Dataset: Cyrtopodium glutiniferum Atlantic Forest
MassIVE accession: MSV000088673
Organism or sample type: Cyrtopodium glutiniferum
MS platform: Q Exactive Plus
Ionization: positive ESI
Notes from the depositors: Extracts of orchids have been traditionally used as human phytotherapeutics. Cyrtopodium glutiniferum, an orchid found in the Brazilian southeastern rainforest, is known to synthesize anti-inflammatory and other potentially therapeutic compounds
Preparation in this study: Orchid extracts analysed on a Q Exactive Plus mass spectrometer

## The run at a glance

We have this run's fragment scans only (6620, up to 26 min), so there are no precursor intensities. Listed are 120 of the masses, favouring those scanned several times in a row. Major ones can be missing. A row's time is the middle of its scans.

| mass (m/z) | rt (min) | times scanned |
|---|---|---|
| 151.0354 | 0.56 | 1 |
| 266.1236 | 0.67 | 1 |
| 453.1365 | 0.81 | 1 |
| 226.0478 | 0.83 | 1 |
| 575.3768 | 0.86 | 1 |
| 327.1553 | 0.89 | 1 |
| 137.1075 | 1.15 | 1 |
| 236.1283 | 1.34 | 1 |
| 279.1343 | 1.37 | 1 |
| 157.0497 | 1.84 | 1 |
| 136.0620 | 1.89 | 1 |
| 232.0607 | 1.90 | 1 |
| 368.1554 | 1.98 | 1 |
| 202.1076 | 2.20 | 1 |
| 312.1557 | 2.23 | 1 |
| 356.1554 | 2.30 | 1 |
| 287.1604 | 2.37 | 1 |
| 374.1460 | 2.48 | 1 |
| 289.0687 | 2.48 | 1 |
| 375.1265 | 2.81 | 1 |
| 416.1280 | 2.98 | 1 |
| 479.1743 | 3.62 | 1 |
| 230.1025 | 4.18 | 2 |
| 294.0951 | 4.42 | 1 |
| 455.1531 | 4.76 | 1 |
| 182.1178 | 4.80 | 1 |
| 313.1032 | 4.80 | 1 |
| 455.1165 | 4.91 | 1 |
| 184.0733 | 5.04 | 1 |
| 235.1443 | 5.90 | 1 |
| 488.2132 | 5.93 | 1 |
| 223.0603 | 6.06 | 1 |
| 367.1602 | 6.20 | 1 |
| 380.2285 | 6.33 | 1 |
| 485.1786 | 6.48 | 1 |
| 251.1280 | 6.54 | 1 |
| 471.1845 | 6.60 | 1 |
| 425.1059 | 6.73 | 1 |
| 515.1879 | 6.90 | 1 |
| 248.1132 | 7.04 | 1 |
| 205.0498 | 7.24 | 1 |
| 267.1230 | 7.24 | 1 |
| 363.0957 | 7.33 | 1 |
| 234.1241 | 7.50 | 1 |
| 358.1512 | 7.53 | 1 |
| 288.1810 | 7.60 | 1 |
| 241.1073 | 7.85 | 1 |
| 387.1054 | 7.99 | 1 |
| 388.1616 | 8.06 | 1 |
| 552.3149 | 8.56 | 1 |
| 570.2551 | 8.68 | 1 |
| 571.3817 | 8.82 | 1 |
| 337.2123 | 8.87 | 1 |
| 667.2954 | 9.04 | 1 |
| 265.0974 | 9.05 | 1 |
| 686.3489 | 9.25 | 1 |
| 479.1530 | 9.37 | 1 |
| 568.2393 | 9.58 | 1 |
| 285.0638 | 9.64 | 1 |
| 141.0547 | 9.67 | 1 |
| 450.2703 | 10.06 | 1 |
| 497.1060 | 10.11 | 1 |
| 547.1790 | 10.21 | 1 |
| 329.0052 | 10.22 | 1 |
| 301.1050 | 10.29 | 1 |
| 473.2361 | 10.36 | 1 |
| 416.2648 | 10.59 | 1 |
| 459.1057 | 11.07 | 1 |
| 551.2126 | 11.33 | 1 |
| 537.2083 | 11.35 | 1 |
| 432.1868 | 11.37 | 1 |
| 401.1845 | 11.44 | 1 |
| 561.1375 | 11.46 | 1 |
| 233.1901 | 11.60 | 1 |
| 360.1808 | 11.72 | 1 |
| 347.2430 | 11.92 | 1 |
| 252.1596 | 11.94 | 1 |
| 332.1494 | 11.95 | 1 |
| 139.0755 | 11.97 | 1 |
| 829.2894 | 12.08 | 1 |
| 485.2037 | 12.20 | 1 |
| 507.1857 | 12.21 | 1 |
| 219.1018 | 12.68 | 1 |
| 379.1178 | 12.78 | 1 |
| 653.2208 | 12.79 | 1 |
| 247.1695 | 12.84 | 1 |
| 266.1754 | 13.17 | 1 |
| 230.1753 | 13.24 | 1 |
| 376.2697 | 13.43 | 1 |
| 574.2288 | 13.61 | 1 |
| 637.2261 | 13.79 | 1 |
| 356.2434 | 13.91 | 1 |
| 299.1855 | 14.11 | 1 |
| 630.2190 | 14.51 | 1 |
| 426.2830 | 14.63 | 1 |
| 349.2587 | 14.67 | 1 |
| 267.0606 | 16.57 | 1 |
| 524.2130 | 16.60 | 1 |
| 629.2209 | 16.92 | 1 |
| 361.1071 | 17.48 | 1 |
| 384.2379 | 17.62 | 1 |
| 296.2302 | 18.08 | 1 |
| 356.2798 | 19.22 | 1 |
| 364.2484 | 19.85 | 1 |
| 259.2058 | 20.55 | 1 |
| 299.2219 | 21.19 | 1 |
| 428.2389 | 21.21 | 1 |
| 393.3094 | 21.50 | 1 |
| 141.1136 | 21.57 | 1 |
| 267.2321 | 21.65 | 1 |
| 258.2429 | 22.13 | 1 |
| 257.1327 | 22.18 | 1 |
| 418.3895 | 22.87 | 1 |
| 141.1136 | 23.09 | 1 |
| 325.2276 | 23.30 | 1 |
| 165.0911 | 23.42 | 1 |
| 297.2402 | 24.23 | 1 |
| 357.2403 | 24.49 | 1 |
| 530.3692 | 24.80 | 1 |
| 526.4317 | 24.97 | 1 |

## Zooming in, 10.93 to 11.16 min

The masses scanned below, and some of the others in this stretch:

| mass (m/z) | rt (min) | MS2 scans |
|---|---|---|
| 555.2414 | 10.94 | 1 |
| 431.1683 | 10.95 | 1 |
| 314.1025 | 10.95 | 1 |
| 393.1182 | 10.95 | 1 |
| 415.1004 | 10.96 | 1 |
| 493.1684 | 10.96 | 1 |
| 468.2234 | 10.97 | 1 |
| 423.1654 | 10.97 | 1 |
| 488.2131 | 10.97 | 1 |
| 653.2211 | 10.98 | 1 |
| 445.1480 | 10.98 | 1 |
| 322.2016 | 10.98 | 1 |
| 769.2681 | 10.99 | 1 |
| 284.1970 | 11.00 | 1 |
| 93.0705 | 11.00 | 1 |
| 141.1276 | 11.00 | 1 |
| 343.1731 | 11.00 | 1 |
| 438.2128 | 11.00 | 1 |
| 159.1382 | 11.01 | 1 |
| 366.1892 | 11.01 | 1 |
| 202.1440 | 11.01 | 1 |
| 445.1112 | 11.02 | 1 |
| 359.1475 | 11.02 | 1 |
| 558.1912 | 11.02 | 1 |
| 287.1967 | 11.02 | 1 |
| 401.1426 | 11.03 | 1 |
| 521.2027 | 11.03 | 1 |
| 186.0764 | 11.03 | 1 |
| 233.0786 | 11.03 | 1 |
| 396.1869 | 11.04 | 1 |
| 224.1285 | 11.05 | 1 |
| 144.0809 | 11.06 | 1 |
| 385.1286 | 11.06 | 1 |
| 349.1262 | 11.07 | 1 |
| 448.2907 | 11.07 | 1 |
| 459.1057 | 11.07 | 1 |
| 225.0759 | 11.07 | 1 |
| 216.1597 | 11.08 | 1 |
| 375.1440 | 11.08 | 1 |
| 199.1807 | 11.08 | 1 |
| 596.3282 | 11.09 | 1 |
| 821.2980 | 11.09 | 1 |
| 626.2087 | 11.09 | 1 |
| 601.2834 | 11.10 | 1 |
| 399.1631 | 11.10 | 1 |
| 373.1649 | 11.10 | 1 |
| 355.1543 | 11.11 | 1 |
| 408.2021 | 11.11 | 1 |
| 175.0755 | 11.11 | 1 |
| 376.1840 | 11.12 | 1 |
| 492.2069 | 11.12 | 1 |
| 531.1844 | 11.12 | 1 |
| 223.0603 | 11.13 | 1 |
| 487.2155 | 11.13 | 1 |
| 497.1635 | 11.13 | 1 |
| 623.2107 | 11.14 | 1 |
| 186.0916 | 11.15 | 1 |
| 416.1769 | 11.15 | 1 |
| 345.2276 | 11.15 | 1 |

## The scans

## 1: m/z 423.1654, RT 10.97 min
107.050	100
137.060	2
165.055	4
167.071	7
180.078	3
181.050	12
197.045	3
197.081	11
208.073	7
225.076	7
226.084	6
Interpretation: C21H27O9+; most likely C21H26O9 as [M+H]+. No structure assigned.
Peak assignments: 225.076: C11H13O5+; 197.081: C10H13O4+; 181.050: C9H9O4+; 167.071: C9H11O3+; 107.050: C7H7O+

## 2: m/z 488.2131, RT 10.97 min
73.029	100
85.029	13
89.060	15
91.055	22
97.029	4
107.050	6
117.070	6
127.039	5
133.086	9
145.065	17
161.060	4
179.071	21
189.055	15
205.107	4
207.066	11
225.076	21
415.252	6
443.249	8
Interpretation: C22H34NO11+; most likely C22H30O11 as [M+NH4]+. No structure assigned.
Peak assignments: 225.076: C11H13O5+; 207.066: C11H11O4+; 205.107: C9H17O5+; 189.055: C11H9O3+; 179.071: C10H11O3+; 161.060: C10H9O2+; 145.065: C10H9O+; 133.086: C6H13O3+; 127.039: C6H7O3+; 117.070: C9H9+; 107.050: C7H7O+; 97.029: C5H5O2+; 91.055: C7H7+; 89.060: C4H9O2+; 85.029: C4H5O2+; 73.029: C3H5O2+

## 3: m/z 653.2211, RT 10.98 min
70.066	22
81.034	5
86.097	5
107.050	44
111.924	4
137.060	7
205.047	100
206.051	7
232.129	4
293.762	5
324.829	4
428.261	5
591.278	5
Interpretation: By mass alone: 107.050 C7H7O+, 70.066 C4H8N+. Commonly read as 70.066 (proline immonium), though other structures fit.

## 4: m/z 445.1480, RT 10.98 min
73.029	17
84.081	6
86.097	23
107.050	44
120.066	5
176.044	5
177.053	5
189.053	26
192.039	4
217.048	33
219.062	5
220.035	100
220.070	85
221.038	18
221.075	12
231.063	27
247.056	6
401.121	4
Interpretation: Elutes with scan 1, and the two masses fit one molecule, C21H26O9, as [M+H]+ there and [M+Na]+ here. From this scan alone: By mass alone: 107.050 C7H7O+, 86.097 C5H12N+, 84.081 C5H10N+, 73.029 C3H5O2+. Commonly read as 86.097 (leucine or isoleucine immonium), though other structures fit.

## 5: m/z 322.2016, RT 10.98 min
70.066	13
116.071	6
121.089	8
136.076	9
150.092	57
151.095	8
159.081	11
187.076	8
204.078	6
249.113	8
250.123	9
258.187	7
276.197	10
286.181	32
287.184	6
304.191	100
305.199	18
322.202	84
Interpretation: Composition C18H28NO4+; not identified further.
Peak assignments: 322.202: precursor; 304.191: C18H26NO3+; 286.181: C18H24NO2+; 276.197: C17H26NO2+; 258.187: C17H24NO+; 249.113: C14H17O4+; 159.081: C11H11O+; 150.092: C9H12NO+; 136.076: C8H10NO+; 116.071: C5H10NO2+; 70.066: C4H8N+

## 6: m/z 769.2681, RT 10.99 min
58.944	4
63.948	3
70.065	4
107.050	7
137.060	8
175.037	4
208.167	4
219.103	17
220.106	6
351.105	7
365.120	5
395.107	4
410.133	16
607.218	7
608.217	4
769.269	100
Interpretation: Neutral losses: C6H10O5 to 607.218. By mass alone: 107.050 C7H7O+, 70.065 C4H8N+. Commonly read as 70.065 (proline immonium), though other structures fit.

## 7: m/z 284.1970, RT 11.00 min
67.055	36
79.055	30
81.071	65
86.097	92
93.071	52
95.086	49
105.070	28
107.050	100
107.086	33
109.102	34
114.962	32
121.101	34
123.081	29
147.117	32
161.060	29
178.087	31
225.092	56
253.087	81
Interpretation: By mass alone: 147.117 C11H15+, 123.081 C8H11O+, 121.101 C9H13+, 109.102 C8H13+, 107.086 C8H11+, 107.050 C7H7O+, 105.070 C8H9+, 95.086 C7H11+, 93.071 C7H9+, 86.097 C5H12N+, 81.071 C6H9+, 79.055 C6H7+, 67.055 C5H7+. Commonly read as 86.097 (leucine or isoleucine immonium), though other structures fit.

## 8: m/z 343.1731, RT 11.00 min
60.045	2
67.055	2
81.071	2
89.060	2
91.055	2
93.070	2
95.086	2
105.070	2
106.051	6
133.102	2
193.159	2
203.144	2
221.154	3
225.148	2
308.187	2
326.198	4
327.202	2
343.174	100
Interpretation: Ion formula probably C15H28NaO7+. This ion alone may not settle the call.
Peak assignments: 343.174: precursor; 225.148: C11H22NaO3+; 221.154: C14H21O2+; 203.144: C14H19O+; 193.159: C13H21O+; 133.102: C10H13+; 105.070: C8H9+; 95.086: C7H11+; 93.070: C7H9+; 91.055: C7H7+; 89.060: C4H9O2+; 81.071: C6H9+; 67.055: C5H7+

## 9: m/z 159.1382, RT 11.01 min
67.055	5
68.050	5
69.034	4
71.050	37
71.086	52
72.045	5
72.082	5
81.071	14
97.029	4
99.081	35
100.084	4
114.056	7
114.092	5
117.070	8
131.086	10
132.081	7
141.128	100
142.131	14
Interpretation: C9H19O2+; most likely C9H18O2 as [M+H]+. No structure assigned.
Peak assignments: 141.128: C9H17O+; 99.081: C6H11O+; 81.071: C6H9+; 71.086: C5H11+; 71.050: C4H7O+; 67.055: C5H7+
Chance of each structure for C9H18O2 [M+H]+: 1-hydroxynonan-4-one, CCCCCC(=O)CCCO, p=0.19; something else, p=0.81

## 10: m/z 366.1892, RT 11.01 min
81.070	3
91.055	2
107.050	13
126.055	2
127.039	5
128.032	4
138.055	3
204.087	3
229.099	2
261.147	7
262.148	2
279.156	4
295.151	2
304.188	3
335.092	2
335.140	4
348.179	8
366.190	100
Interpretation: C17H29NNaO6+; most likely C17H29NO6 as [M+Na]+. No structure assigned.
Peak assignments: 366.190: precursor; 348.179: C17H27NNaO5+; 261.147: C14H22NaO3+; 204.087: C8H14NO5+; 138.055: C7H8NO2+; 128.032: C3H7NNaO3+; 127.039: C6H7O3+; 126.055: C6H8NO2+; 107.050: C7H7O+; 91.055: C7H7+; 81.070: C6H9+

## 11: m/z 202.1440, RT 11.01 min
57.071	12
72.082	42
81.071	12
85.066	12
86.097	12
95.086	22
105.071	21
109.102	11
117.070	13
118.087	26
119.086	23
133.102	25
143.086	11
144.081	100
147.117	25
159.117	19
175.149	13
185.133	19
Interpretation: Ion formula probably C10H20NO3+.
Peak assignments: 119.086: C9H11+; 117.070: C9H9+; 109.102: C8H13+; 105.071: C8H9+; 95.086: C7H11+; 85.066: C5H9O+; 81.071: C6H9+; 57.071: C4H9+

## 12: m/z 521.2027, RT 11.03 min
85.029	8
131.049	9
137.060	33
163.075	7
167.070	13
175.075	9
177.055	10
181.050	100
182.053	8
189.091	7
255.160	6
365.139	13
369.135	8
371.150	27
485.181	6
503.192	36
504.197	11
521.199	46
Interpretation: C26H33O11+; most likely C26H32O11 as [M+H]+. No structure assigned.
Peak assignments: 521.199: precursor; 503.192: C26H31O10+; 371.150: C21H23O6+; 369.135: C21H21O6+; 255.160: C14H23O4+; 189.091: C12H13O2+; 181.050: C9H9O4+; 177.055: C10H9O3+; 175.075: C11H11O2+; 167.070: C9H11O3+; 163.075: C10H11O2+; 137.060: C8H9O2+; 131.049: C9H7O+; 85.029: C4H5O2+

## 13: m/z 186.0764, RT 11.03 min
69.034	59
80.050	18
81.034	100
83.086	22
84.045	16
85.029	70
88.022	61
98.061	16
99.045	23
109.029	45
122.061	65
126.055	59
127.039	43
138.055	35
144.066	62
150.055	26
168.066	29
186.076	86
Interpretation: Composition C8H12NO4+; not identified further.
Peak assignments: 186.076: precursor; 168.066: C8H10NO3+; 150.055: C8H8NO2+; 144.066: C6H10NO3+; 138.055: C7H8NO2+; 127.039: C6H7O3+; 126.055: C6H8NO2+; 122.061: C7H8NO+; 109.029: C6H5O2+; 99.045: C5H7O2+; 98.061: C5H8NO+; 85.029: C4H5O2+; 84.045: C4H6NO+; 83.086: C6H11+; 81.034: C5H5O+; 80.050: C5H6N+; 69.034: C4H5O+

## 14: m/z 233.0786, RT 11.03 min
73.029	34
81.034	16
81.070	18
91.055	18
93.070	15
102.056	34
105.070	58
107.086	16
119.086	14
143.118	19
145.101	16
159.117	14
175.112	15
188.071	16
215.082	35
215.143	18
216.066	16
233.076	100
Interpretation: By mass alone: 119.086 C9H11+, 107.086 C8H11+, 105.070 C8H9+, 102.056 C4H8NO2+, 93.070 C7H9+, 91.055 C7H7+, 81.070 C6H9+, 81.034 C5H5O+. Commonly read as 91.055 (benzyl or tropylium), though other structures fit.

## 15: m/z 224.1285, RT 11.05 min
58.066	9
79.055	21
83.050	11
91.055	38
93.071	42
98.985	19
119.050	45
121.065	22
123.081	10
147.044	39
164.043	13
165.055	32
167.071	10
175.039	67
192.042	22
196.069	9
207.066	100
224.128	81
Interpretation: Ion formula probably C12H18NO3+.
Peak assignments: 224.128: precursor; 167.071: C9H11O3+; 165.055: C9H9O3+; 147.044: C9H7O2+; 123.081: C8H11O+; 121.065: C8H9O+; 119.050: C8H7O+; 93.071: C7H9+; 91.055: C7H7+; 83.050: C5H7O+; 79.055: C6H7+

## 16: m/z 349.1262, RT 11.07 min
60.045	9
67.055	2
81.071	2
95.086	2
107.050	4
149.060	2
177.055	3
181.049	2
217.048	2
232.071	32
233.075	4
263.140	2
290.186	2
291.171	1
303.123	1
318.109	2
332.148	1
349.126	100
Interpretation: C16H22NaO7+; most likely C16H22O7 as [M+Na]+. No structure assigned.
Peak assignments: 349.126: precursor; 232.071: C11H13NaO4+•; 217.048: C10H10NaO4+; 177.055: C10H9O3+; 149.060: C9H9O2+; 107.050: C7H7O+; 95.086: C7H11+; 81.071: C6H9+; 67.055: C5H7+
Chance of each structure for C16H22O7 [M+Na]+: COc1cc(C=CCO)cc(OC)c1OC(CO)COC(C)=O (in silico), p=0.07; COC(=O)C(C)(O)COc1c(OC)cc(C=CCO)cc1OC (in silico), p=0.03; something else, p=0.90

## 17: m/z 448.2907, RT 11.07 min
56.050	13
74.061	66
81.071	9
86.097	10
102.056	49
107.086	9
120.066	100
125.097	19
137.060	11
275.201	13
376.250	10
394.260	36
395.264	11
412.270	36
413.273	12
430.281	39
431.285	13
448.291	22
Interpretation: C22H42NO8+; most likely C22H41NO8 as [M+H]+. No structure assigned. Likely class: Carboxylic acids and derivatives.
Peak assignments: 448.291: precursor; 430.281: C22H40NO7+; 412.270: C22H38NO6+; 394.260: C22H36NO5+; 376.250: C22H34NO4+; 137.060: C8H9O2+; 125.097: C8H13O+; 120.066: C4H10NO3+; 107.086: C8H11+; 102.056: C4H8NO2+; 86.097: C5H12N+; 81.071: C6H9+; 74.061: C3H8NO+; 56.050: C3H6N+

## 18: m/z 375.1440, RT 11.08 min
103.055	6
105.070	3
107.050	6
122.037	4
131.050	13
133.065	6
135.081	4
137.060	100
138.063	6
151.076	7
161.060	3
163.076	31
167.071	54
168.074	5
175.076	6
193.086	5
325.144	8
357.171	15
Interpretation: Composition C20H23O7+; not identified further.
Peak assignments: 193.086: C11H13O3+; 175.076: C11H11O2+; 167.071: C9H11O3+; 163.076: C10H11O2+; 151.076: C9H11O2+; 137.060: C8H9O2+; 135.081: C9H11O+; 133.065: C9H9O+; 131.050: C9H7O+; 107.050: C7H7O+; 103.055: C8H7+

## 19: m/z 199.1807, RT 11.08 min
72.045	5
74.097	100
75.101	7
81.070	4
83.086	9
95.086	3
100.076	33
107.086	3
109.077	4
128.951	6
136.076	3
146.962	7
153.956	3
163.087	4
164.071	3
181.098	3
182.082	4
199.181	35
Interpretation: C11H23N2O+; most likely C11H22N2O as [M+H]+. No structure assigned. Likely class: Organic carbonic acids and derivatives.
Peak assignments: 199.181: precursor; 100.076: C5H10NO+; 83.086: C6H11+; 74.097: C4H12N+; 72.045: C3H6NO+
Chance of each structure for C11H22N2O [M+H]+: 3-cyclohexyl-1,1-diethylurea, CCN(CC)C(=O)NC1CCCCC1, p=0.16; 3-(cyclopentylmethyl)-1,1-diethylurea, CCN(CC)C(=O)NCC1CCCC1, p=0.05; something else, p=0.79

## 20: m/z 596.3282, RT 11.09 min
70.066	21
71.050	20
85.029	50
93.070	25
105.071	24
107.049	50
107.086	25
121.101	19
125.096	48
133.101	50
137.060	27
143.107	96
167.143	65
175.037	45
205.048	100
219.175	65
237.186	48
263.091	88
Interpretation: Composition C27H50NO13+; not identified further.
Peak assignments: 237.186: C15H25O2+; 219.175: C15H23O+; 167.143: C11H19O+; 143.107: C8H15O2+; 137.060: C8H9O2+; 133.101: C10H13+; 125.096: C8H13O+; 121.101: C9H13+; 107.086: C8H11+; 107.049: C7H7O+; 105.071: C8H9+; 93.070: C7H9+; 85.029: C4H5O2+; 71.050: C4H7O+

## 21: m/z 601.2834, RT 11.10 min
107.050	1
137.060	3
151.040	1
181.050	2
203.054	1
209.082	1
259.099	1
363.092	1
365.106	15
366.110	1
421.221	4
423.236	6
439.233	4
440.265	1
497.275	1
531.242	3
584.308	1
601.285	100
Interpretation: C27H46NaO13+; most likely C27H46O13 as [M+Na]+. No structure assigned.
Peak assignments: 601.285: precursor; 531.242: C23H40NaO12+; 423.236: C21H36NaO7+; 421.221: C21H34NaO7+; 365.106: C12H22NaO11+; 363.092: C12H20NaO11+; 209.082: C11H13O4+; 203.054: C6H12NaO6+; 181.050: C9H9O4+; 151.040: C8H7O3+; 137.060: C8H9O2+; 107.050: C7H7O+

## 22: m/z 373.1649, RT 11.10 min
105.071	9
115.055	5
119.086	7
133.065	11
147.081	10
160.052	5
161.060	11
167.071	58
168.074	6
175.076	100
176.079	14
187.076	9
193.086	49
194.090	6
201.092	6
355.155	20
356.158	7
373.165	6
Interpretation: Composition C21H25O6+; not identified further.
Peak assignments: 373.165: precursor; 355.155: C21H23O5+; 201.092: C13H13O2+; 193.086: C11H13O3+; 187.076: C12H11O2+; 175.076: C11H11O2+; 167.071: C9H11O3+; 161.060: C10H9O2+; 147.081: C10H11O+; 133.065: C9H9O+; 119.086: C9H11+; 115.055: C9H7+; 105.071: C8H9+
Chance of each structure for C21H26O7 [M+H-H2O]+: COc1cc(CC(CO)c2cc(C=CCO)cc(OC)c2O)cc(OC)c1O (in silico), p=0.10; something else, p=0.90

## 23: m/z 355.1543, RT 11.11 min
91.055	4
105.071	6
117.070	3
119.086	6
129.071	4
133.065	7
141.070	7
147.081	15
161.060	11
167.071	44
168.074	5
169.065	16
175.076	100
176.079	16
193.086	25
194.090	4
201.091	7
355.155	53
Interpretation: Composition C21H23O5+; not identified further.
Peak assignments: 355.155: precursor; 201.091: C13H13O2+; 193.086: C11H13O3+; 175.076: C11H11O2+; 169.065: C12H9O+; 167.071: C9H11O3+; 161.060: C10H9O2+; 147.081: C10H11O+; 141.070: C11H9+; 133.065: C9H9O+; 129.071: C10H9+; 119.086: C9H11+; 105.071: C8H9+; 91.055: C7H7+

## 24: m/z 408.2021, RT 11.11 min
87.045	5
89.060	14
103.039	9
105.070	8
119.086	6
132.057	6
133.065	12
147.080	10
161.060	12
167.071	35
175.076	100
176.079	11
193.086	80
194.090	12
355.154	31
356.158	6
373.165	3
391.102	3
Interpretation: C21H30NO7+; most likely C21H26O7 as [M+NH4]+. No structure assigned.
Peak assignments: 193.086: C11H13O3+; 175.076: C11H11O2+; 167.071: C9H11O3+; 161.060: C10H9O2+; 147.080: C10H11O+; 133.065: C9H9O+; 119.086: C9H11+; 105.070: C8H9+; 103.039: C4H7O3+; 89.060: C4H9O2+; 87.045: C4H7O2+

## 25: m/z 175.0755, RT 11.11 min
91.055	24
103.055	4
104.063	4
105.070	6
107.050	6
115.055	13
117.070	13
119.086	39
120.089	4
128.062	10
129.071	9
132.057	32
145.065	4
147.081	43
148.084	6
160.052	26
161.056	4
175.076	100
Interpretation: Composition C11H11O2+; not identified further.
Peak assignments: 175.076: precursor; 160.052: C10H8O2+•; 147.081: C10H11O+; 145.065: C10H9O+; 132.057: C9H8O+•; 129.071: C10H9+; 128.062: C10H8+•; 119.086: C9H11+; 117.070: C9H9+; 115.055: C9H7+; 107.050: C7H7O+; 105.070: C8H9+; 103.055: C8H7+; 91.055: C7H7+

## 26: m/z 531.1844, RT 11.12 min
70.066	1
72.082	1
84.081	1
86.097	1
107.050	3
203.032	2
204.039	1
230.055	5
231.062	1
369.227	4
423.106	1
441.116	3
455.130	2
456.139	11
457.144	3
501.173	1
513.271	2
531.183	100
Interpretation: By mass alone: 107.050 C7H7O+, 86.097 C5H12N+, 84.081 C5H10N+, 72.082 C4H10N+, 70.066 C4H8N+.

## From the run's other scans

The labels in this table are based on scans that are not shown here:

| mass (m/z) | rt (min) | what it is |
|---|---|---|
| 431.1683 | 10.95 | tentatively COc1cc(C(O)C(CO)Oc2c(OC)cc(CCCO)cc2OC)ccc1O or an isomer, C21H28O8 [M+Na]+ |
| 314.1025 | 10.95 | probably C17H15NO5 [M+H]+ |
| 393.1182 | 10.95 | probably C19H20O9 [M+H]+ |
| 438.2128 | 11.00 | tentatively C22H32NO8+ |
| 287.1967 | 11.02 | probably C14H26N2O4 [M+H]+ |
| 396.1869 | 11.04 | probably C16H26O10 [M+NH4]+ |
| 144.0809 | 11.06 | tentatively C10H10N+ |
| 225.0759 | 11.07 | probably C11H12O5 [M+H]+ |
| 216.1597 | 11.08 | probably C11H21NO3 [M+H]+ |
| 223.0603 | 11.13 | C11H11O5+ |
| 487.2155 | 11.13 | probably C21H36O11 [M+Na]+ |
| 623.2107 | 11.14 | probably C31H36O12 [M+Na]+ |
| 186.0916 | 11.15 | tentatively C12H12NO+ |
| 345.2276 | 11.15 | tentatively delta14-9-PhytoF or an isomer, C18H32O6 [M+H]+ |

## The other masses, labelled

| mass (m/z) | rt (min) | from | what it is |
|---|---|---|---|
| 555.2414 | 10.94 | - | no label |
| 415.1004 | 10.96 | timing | probably [M+Na]+ of the molecule that gives 393.1182 (C19H20O9) |
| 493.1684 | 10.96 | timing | probably [M+Na]+ of the molecule that gives 488.2131 (C22H30O11) |
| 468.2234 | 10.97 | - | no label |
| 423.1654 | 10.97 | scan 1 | probably C21H26O9 [M+H]+ |
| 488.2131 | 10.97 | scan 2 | probably C22H30O11 [M+NH4]+ |
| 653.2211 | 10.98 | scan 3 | no label |
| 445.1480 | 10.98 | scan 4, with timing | probably [M+Na]+ of the molecule that gives 423.1654 (C21H26O9) |
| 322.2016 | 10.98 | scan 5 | C18H28NO4+ |
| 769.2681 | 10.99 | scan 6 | no label |
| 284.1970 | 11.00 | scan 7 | no label |
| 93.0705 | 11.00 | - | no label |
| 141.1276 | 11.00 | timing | probably [M+H-H2O]+ of the molecule that gives 159.1382 (C9H18O2) |
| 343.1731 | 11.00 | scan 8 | tentatively C15H28NaO7+ |
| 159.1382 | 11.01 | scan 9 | probably C9H18O2 [M+H]+ |
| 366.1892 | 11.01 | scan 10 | probably C17H29NO6 [M+Na]+ |
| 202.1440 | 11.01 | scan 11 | tentatively C10H20NO3+ |
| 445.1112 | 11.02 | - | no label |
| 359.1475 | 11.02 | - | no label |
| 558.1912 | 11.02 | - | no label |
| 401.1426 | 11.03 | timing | probably [M+Na]+ of the molecule that gives 396.1869 (C16H26O10) |
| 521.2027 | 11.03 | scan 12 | probably C26H32O11 [M+H]+ |
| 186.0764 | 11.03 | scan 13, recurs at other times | C8H12NO4+ (perhaps background, or a peak's tail) |
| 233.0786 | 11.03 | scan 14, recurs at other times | no label (perhaps background, or a peak's tail) |
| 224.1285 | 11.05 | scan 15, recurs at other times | tentatively C12H18NO3+ (perhaps background, or a peak's tail) |
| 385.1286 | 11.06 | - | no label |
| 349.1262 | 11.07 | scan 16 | probably C16H22O7 [M+Na]+ |
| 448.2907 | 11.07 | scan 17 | probably C22H41NO8 [M+H]+ |
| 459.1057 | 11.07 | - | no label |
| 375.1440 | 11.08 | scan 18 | C20H23O7+ |
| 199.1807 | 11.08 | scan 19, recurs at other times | probably C11H22N2O [M+H]+ (perhaps background, or a peak's tail) |
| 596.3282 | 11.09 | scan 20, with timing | probably [M+NH4]+ of the molecule that gives 601.2834 (C27H46O13) |
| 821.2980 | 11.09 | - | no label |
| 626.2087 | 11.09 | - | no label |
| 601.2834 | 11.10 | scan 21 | probably C27H46O13 [M+Na]+ |
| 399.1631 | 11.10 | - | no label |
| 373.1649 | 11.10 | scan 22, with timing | probably [M+H-H2O]+ of the molecule that gives 408.2021 (C21H26O7) |
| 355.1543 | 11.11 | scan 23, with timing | probably [M+H-2H2O]+ of the molecule that gives 408.2021 (C21H26O7) |
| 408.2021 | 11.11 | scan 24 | probably C21H26O7 [M+NH4]+ |
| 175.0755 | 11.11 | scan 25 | C11H11O2+ |
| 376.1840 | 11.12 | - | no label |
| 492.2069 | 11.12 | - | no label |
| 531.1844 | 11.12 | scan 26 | no label |
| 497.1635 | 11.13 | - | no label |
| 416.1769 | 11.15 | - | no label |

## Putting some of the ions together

- At 10.95 min, 2 masses probably come from one molecule, C19H20O9: 393.1182 [M+H]+ and 415.1004 [M+Na]+.
- At 10.97 min, 2 masses probably come from one molecule, C21H26O9: 423.1654 [M+H]+ and 445.1480 [M+Na]+.
- At 10.97 min, 2 masses probably come from one molecule, C22H30O11: 488.2131 [M+NH4]+ and 493.1684 [M+Na]+.
- At 11.01 min, 2 masses probably come from one molecule, C9H18O2: 159.1382 [M+H]+ and 141.1276 [M+H-H2O]+.
- At 11.04 min, 2 masses probably come from one molecule, C16H26O10: 396.1869 [M+NH4]+ and 401.1426 [M+Na]+.
- At 11.10 min, 2 masses probably come from one molecule, C27H46O13: 601.2834 [M+Na]+ and 596.3282 [M+NH4]+.
- At 11.11 min, 3 masses probably come from one molecule, C21H26O7: 408.2021 [M+NH4]+, 373.1649 [M+H-H2O]+ and 355.1543 [M+H-2H2O]+.